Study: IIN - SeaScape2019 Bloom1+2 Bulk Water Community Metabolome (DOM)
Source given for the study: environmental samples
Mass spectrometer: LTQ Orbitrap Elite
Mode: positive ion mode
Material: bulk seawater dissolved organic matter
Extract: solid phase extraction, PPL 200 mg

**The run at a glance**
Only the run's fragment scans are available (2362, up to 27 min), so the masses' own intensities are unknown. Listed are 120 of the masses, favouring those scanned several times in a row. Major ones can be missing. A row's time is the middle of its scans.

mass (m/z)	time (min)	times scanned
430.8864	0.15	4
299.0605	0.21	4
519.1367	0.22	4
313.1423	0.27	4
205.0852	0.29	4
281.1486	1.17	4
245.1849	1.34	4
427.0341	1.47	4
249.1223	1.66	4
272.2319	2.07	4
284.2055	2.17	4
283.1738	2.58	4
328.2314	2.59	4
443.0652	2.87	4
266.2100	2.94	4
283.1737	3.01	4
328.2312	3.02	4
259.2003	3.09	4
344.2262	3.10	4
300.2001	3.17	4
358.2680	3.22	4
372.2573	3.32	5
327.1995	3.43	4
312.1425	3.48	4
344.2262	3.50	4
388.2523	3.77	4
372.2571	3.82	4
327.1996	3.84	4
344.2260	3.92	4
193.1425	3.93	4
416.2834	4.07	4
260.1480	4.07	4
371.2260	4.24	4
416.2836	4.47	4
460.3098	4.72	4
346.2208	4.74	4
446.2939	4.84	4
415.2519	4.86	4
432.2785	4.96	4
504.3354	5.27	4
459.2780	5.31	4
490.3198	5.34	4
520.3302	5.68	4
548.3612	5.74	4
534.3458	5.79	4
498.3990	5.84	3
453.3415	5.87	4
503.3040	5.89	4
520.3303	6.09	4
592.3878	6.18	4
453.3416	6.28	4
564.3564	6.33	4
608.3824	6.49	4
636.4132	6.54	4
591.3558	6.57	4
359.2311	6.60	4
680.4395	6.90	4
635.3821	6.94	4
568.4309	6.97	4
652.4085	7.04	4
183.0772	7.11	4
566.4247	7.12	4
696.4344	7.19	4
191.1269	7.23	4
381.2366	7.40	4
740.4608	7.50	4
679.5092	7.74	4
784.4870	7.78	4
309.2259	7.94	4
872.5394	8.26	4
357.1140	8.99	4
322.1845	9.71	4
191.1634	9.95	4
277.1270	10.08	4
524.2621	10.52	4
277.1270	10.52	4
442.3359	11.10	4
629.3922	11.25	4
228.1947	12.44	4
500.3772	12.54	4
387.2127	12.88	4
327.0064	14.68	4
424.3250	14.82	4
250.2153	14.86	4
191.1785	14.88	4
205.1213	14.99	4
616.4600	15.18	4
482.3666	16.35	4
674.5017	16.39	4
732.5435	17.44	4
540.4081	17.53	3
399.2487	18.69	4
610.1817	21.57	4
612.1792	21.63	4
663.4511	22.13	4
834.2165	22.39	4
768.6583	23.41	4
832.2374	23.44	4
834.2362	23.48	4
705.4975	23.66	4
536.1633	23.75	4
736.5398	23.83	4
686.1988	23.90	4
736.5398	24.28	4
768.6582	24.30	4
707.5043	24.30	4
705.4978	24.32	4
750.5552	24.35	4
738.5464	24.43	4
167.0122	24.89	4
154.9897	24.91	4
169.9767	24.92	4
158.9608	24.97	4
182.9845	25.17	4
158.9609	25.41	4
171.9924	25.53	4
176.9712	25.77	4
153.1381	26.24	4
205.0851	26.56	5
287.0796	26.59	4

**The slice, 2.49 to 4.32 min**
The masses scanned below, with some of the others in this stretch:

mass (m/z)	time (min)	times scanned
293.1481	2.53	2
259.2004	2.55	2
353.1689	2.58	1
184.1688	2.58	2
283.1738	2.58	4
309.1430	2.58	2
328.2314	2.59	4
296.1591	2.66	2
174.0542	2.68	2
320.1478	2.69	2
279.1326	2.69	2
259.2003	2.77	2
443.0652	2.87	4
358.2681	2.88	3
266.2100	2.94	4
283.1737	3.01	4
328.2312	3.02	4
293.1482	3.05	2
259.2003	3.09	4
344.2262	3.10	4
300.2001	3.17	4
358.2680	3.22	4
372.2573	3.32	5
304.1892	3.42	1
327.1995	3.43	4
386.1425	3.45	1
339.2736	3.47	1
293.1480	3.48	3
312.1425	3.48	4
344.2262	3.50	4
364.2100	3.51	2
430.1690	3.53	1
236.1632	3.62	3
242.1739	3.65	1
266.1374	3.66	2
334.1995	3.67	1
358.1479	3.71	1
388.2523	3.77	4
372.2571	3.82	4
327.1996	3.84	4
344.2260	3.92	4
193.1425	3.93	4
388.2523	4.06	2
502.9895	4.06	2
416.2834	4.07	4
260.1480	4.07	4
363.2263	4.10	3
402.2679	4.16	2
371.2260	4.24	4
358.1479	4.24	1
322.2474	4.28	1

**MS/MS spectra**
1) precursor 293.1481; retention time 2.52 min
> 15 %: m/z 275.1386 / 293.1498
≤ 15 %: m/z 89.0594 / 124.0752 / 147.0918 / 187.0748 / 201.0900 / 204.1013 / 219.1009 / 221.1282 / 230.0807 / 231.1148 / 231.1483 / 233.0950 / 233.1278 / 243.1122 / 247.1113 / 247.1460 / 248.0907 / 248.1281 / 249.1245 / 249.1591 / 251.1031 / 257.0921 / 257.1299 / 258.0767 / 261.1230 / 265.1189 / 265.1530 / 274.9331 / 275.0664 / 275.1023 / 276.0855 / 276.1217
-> [M+H]+ of C15H20N2O4; best candidate, uncertain: Epiderstatin, CC1CC(C)C(O)=NC1=CC(=O)CC1CC(=O)N=C(O)C1. Estimated probability 0.55.
Ranked candidates for C15H20N2O4 [M+H]+: Epiderstatin, CC1CC(C)C(O)=NC1=CC(=O)CC1CC(=O)N=C(O)C1 (55%) | CC1(C)CC(=N)C(=C(O)CC2CC(=O)NC(=O)C2)C(=O)C1 (3%) | other (42%)
Annotated peaks: 124.0752: C7H10NO+ | 231.1483: C14H19N2O+ | 243.1122: C14H15N2O2+ | 248.0907: C13H14NO4+ | 248.1281: C14H18NO3+ | 249.1591: C14H21N2O2+ | 251.1031: C12H15N2O4+ | 261.1230: C14H17N2O3+ | 275.1386: C15H19N2O3+ | 276.1217: C15H18NO4+ | 293.1498: precursor

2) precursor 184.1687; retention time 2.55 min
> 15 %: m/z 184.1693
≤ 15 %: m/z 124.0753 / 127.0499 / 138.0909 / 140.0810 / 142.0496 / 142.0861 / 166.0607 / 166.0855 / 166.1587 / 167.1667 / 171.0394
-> Ion C11H22NO+, likely [M+H]+ of C11H21NO; structure open.

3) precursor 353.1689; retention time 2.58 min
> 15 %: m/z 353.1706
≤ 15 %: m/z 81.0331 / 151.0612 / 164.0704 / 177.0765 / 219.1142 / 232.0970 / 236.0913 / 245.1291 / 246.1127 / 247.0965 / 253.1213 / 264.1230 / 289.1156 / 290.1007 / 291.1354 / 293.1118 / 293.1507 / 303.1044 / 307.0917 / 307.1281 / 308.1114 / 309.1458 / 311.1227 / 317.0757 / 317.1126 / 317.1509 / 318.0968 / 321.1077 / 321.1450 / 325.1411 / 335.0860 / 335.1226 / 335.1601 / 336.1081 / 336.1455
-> Precursor loses H2O to 335.1601, C2H6O to 307.1281. Low-mass fragments fit 151.0612 C6H7N4O+, 81.0331 C5H5O+.

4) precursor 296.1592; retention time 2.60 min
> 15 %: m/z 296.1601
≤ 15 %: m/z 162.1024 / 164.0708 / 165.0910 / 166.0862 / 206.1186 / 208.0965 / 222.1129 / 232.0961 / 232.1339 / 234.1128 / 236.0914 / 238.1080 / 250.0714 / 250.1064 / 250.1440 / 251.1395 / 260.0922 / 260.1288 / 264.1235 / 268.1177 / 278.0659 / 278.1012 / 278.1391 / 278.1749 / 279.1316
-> Ion formula probably C14H22N3O4+. Another ion of the same compound would help confirm this.

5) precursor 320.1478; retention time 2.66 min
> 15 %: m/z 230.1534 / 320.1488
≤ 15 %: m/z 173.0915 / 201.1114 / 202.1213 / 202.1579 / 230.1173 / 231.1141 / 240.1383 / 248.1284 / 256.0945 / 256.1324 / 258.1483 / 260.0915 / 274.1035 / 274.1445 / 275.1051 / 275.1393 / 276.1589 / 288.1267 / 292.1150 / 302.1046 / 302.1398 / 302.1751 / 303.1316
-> Ion C17H22NO5+, likely [M+H]+ of C17H21NO5; structure open. Estimated probability 0.86.
Annotated peaks: 202.1213: C13H16NO+ | 230.1173: C14H16NO2+ | 230.1534: C15H20NO+ | 248.1284: C14H18NO3+ | 258.1483: C16H20NO2+ | 276.1589: C16H22NO3+ | 320.1488: precursor

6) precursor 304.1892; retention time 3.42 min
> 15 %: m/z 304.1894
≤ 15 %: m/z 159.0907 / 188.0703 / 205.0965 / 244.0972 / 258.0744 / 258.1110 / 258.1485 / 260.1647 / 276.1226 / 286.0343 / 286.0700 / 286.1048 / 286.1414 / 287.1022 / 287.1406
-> The ion is C18H26NO3+.

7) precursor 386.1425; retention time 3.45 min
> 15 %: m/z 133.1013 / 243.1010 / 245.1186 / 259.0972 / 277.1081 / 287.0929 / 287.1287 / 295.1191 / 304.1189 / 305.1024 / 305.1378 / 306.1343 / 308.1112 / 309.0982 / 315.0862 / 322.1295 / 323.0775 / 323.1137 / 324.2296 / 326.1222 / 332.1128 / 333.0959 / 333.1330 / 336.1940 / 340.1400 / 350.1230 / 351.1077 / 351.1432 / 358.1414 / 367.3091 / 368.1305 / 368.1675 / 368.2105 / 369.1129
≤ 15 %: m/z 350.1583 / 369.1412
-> Ion formula probably C17H24NO9+.

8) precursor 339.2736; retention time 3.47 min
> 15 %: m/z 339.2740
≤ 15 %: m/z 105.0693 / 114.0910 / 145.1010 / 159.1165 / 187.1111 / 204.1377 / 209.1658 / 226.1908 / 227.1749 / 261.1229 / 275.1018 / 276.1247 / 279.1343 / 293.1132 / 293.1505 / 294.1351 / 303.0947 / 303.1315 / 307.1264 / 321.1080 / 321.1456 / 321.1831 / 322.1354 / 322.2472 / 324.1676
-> Low-mass fragments fit 114.0910 C6H12NO+, 105.0693 C8H9+.

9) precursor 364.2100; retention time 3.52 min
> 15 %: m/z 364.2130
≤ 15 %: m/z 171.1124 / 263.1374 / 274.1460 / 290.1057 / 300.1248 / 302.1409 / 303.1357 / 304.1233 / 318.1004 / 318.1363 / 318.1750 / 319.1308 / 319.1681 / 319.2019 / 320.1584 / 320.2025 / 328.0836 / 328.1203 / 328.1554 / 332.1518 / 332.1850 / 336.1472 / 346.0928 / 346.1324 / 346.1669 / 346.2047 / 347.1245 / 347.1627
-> Precursor loses CH4O to 332.1850. Low-mass fragments fit 171.1124 C8H15N2O2+.

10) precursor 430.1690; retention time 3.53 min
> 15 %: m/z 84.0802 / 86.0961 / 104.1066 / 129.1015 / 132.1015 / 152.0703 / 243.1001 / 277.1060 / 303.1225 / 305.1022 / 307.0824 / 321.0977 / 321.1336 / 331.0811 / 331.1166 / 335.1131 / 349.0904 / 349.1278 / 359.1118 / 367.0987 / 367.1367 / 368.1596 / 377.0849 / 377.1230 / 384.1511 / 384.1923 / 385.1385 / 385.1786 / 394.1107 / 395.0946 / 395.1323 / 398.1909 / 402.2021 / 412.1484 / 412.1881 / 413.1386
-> The ion is C19H28NO10+. Estimated probability 0.99.
Annotated peaks: 152.0703: C8H10NO2+ | 277.1060: C15H17O5+ | 303.1225: C17H19O5+ | 305.1022: C16H17O6+ | 321.1336: C17H21O6+ | 331.0811: C17H15O7+ | 331.1166: C18H19O6+ | 349.0904: C17H17O8+ | 349.1278: C18H21O7+ | 359.1118: C19H19O7+ | 367.1367: C18H23O8+ | 377.1230: C19H21O8+ | 395.1323: C19H23O9+

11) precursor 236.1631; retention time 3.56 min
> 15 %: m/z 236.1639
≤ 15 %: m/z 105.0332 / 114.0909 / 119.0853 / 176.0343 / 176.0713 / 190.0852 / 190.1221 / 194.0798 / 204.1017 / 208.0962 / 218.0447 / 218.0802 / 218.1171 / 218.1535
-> Ion C14H22NO2+, likely [M+H]+ of C14H21NO2; structure open.

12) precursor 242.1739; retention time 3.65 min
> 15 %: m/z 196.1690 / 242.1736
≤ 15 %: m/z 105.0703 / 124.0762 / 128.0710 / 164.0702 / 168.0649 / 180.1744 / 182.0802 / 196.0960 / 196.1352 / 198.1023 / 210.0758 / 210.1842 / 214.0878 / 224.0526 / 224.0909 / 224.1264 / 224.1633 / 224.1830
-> Ion C13H24NO3+, likely [M+H]+ of C13H23NO3; structure open. Estimated probability 0.82.
Annotated peaks: 180.1744: C12H22N+ | 196.1690: C12H22NO+ | 224.1633: C13H22NO2+ | 242.1736: precursor

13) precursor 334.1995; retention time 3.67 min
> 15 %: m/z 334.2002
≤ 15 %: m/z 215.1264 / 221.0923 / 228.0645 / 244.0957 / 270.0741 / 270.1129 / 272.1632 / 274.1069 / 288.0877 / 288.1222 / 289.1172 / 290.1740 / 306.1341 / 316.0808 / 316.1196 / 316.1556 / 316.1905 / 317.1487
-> Reads as metal adduct ion. Estimated probability 0.58.

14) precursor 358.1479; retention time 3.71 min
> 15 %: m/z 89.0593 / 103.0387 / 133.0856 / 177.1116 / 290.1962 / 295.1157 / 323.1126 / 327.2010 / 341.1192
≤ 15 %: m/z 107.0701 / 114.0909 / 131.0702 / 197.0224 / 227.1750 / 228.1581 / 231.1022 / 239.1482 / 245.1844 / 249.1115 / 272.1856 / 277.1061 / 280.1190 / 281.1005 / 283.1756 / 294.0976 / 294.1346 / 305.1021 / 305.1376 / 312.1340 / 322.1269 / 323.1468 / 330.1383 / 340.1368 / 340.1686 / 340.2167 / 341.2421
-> Ion formula probably C16H24NO8+. Estimated probability 0.84.
Annotated peaks: 89.0593: C4H9O2+ | 103.0387: C4H7O3+ | 107.0701: C4H11O3+ | 114.0909: C6H12NO+ | 131.0702: C6H11O3+ | 133.0856: C6H13O3+ | 177.1116: C8H17O4+ | 228.1581: C12H22NO3+ | 249.1115: C14H17O4+ | 277.1061: C15H17O5+ | 281.1005: C14H17O6+ | 294.0976: C14H16NO6+ | 305.1021: C16H17O6+ | 322.1269: C16H20NO6+ | 323.1126: C16H19O7+

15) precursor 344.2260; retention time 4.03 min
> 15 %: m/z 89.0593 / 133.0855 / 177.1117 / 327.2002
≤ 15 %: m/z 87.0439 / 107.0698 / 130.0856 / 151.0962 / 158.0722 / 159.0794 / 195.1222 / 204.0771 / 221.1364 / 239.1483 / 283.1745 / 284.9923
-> heptaethylene glycol, OCCOCCOCCOCCOCCOCCOCCO; C14H30O8, [M+NH4]+. No standard was run. Estimated probability 0.95.
Ranked candidates for C14H30O8 [M+NH4]+: heptaethylene glycol, OCCOCCOCCOCCOCCOCCOCCO (95%) | other (5%)
Annotated peaks: 89.0593: C4H9O2+ (piece *CCOCCO) | 107.0698: C4H11O3+ (piece *OCCOCCO) | 133.0855: C6H13O3+ (piece *CCOCCOCCO) | 177.1117: C8H17O4+ (piece *CCOCCOCCOCCO) | 239.1483: C10H23O6+ (piece *OCCOCCOCCOCCOCCO) | 283.1745: C12H27O7+ (piece *OCCOCCOCCOCCOCCOCCO) | 327.2002: C14H31O8+

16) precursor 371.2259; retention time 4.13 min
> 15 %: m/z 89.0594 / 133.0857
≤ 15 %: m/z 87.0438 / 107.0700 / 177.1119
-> The ion is C16H35O9+. Estimated probability 0.99. Likely class: Organooxygen compounds.
Annotated peaks: 89.0594: C4H9O2+ | 107.0700: C4H11O3+ | 133.0857: C6H13O3+ | 177.1119: C8H17O4+

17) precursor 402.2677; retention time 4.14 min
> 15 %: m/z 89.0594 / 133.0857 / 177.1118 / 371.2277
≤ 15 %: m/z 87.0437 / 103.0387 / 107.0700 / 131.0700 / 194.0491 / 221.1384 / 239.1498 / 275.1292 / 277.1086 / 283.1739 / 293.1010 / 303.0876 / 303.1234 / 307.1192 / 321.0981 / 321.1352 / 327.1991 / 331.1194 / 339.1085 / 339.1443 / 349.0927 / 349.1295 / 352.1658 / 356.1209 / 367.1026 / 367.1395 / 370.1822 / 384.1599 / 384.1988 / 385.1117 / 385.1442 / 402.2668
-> Ion C17H40NO9+, likely [M+NH4]+ of C17H36O9; structure open. Estimated probability 0.95.
Annotated peaks: 87.0437: C4H7O2+ | 89.0594: C4H9O2+ | 103.0387: C4H7O3+ | 107.0700: C4H11O3+ | 133.0857: C6H13O3+ | 177.1118: C8H17O4+ | 283.1739: C12H27O7+ | 371.2277: C16H35O9+ | 402.2668: precursor

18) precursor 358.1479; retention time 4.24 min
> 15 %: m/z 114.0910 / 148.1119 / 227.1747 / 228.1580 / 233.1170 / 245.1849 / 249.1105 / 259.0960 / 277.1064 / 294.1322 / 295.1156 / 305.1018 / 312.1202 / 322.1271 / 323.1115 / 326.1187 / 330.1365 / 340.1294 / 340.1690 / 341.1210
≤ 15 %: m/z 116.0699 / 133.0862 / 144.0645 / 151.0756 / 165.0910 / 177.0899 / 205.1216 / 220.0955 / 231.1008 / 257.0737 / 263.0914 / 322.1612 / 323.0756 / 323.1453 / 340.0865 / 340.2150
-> The ion is C16H24NO8+. Estimated probability 0.95.
Annotated peaks: 133.0862: C6H13O3+ | 151.0756: C9H11O2+ | 165.0910: C10H13O2+ | 177.0899: C11H13O2+ | 205.1216: C13H17O2+ | 220.0955: C12H14NO3+ | 228.1580: C12H22NO3+ | 231.1008: C14H15O3+ | 233.1170: C14H17O3+ | 259.0960: C15H15O4+ | 263.0914: C14H15O5+ | 277.1064: C15H17O5+ | 294.1322: C15H20NO5+ | 305.1018: C16H17O6+ | 312.1202: C15H20O7+• | 322.1271: C16H20NO6+ | 323.1115: C16H19O7+

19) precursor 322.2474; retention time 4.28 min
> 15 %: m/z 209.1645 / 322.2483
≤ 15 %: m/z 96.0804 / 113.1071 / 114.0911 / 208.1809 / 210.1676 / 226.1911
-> Ion formula probably C18H32N3O2+. Estimated probability 0.83.
Annotated peaks: 113.1071: C6H13N2+ | 114.0911: C6H12NO+ | 209.1645: C12H21N2O+ | 226.1911: C12H24N3O+ | 322.2483: precursor

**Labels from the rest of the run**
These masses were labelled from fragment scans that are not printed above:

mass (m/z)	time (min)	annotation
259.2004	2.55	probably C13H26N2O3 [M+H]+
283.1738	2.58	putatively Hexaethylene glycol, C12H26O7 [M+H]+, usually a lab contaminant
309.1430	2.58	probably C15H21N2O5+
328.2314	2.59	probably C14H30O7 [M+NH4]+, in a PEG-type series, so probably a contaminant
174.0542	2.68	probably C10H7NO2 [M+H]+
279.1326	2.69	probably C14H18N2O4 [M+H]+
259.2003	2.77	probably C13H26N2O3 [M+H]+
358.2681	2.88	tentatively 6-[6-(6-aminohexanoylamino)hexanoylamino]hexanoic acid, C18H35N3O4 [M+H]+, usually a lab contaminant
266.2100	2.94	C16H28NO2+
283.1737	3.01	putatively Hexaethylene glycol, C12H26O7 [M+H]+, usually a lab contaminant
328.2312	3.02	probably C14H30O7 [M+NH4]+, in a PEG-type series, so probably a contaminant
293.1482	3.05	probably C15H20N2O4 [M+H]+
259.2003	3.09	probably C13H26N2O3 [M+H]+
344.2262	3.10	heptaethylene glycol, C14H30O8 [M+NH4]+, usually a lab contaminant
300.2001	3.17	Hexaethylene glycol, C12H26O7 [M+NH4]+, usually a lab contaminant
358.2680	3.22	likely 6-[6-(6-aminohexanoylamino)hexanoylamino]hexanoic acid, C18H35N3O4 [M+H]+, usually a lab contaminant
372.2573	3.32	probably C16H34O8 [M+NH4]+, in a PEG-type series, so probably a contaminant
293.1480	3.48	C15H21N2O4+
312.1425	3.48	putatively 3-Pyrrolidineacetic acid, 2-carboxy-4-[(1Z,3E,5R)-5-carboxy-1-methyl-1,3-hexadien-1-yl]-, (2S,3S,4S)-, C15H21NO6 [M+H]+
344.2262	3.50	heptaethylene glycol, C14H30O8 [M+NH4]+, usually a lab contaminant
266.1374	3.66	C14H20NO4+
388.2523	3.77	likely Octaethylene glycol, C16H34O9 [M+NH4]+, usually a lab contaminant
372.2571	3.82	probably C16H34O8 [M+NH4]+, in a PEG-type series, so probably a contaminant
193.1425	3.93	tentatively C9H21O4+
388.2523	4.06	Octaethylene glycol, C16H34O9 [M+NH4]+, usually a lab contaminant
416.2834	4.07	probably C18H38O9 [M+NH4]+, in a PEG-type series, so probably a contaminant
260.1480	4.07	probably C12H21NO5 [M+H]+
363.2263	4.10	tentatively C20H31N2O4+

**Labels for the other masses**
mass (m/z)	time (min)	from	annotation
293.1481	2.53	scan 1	tentatively Epiderstatin, C15H20N2O4 [M+H]+
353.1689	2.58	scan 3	no label
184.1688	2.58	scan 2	probably C11H21NO [M+H]+
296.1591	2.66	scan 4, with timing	probably [M+NH4]+ of the molecule that gives 279.1326 (C14H18N2O4)
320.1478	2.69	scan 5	probably C17H21NO5 [M+H]+
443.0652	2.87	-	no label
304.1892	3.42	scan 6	probably C18H26NO3+
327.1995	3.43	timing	probably [M+H]+ of the molecule that gives 344.2262 (heptaethylene glycol), usually a lab contaminant
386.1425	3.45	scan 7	tentatively C17H24NO9+
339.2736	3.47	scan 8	no label
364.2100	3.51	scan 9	no label
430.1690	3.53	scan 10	C19H28NO10+
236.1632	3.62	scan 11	probably C14H21NO2 [M+H]+
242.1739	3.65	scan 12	probably C13H23NO3 [M+H]+
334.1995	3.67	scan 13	probably a metal adduct ion
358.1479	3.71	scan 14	tentatively C16H24NO8+
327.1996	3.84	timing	probably [M+H]+ of the molecule that gives 344.2260 (heptaethylene glycol), usually a lab contaminant
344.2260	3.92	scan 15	heptaethylene glycol, C14H30O8 [M+NH4]+, usually a lab contaminant
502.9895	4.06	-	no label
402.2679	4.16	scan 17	probably C17H36O9 [M+NH4]+, in a PEG-type series, so probably a contaminant
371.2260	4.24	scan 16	C16H35O9+, in a PEG-type series, so probably a contaminant
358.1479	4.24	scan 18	C16H24NO8+
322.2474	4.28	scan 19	tentatively C18H32N3O2+

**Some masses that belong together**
- At 2.69 min, 2 masses probably come from one molecule, C14H18N2O4: 279.1326 [M+H]+ and 296.1591 [M+NH4]+.
- At 3.50 min, 2 masses probably come from one molecule, heptaethylene glycol (C14H30O8), usually a lab contaminant: 344.2262 [M+NH4]+ and 327.1995 [M+H]+.
- At 3.92 min, 2 masses probably come from one molecule, heptaethylene glycol (C14H30O8), usually a lab contaminant: 344.2260 [M+NH4]+ and 327.1996 [M+H]+.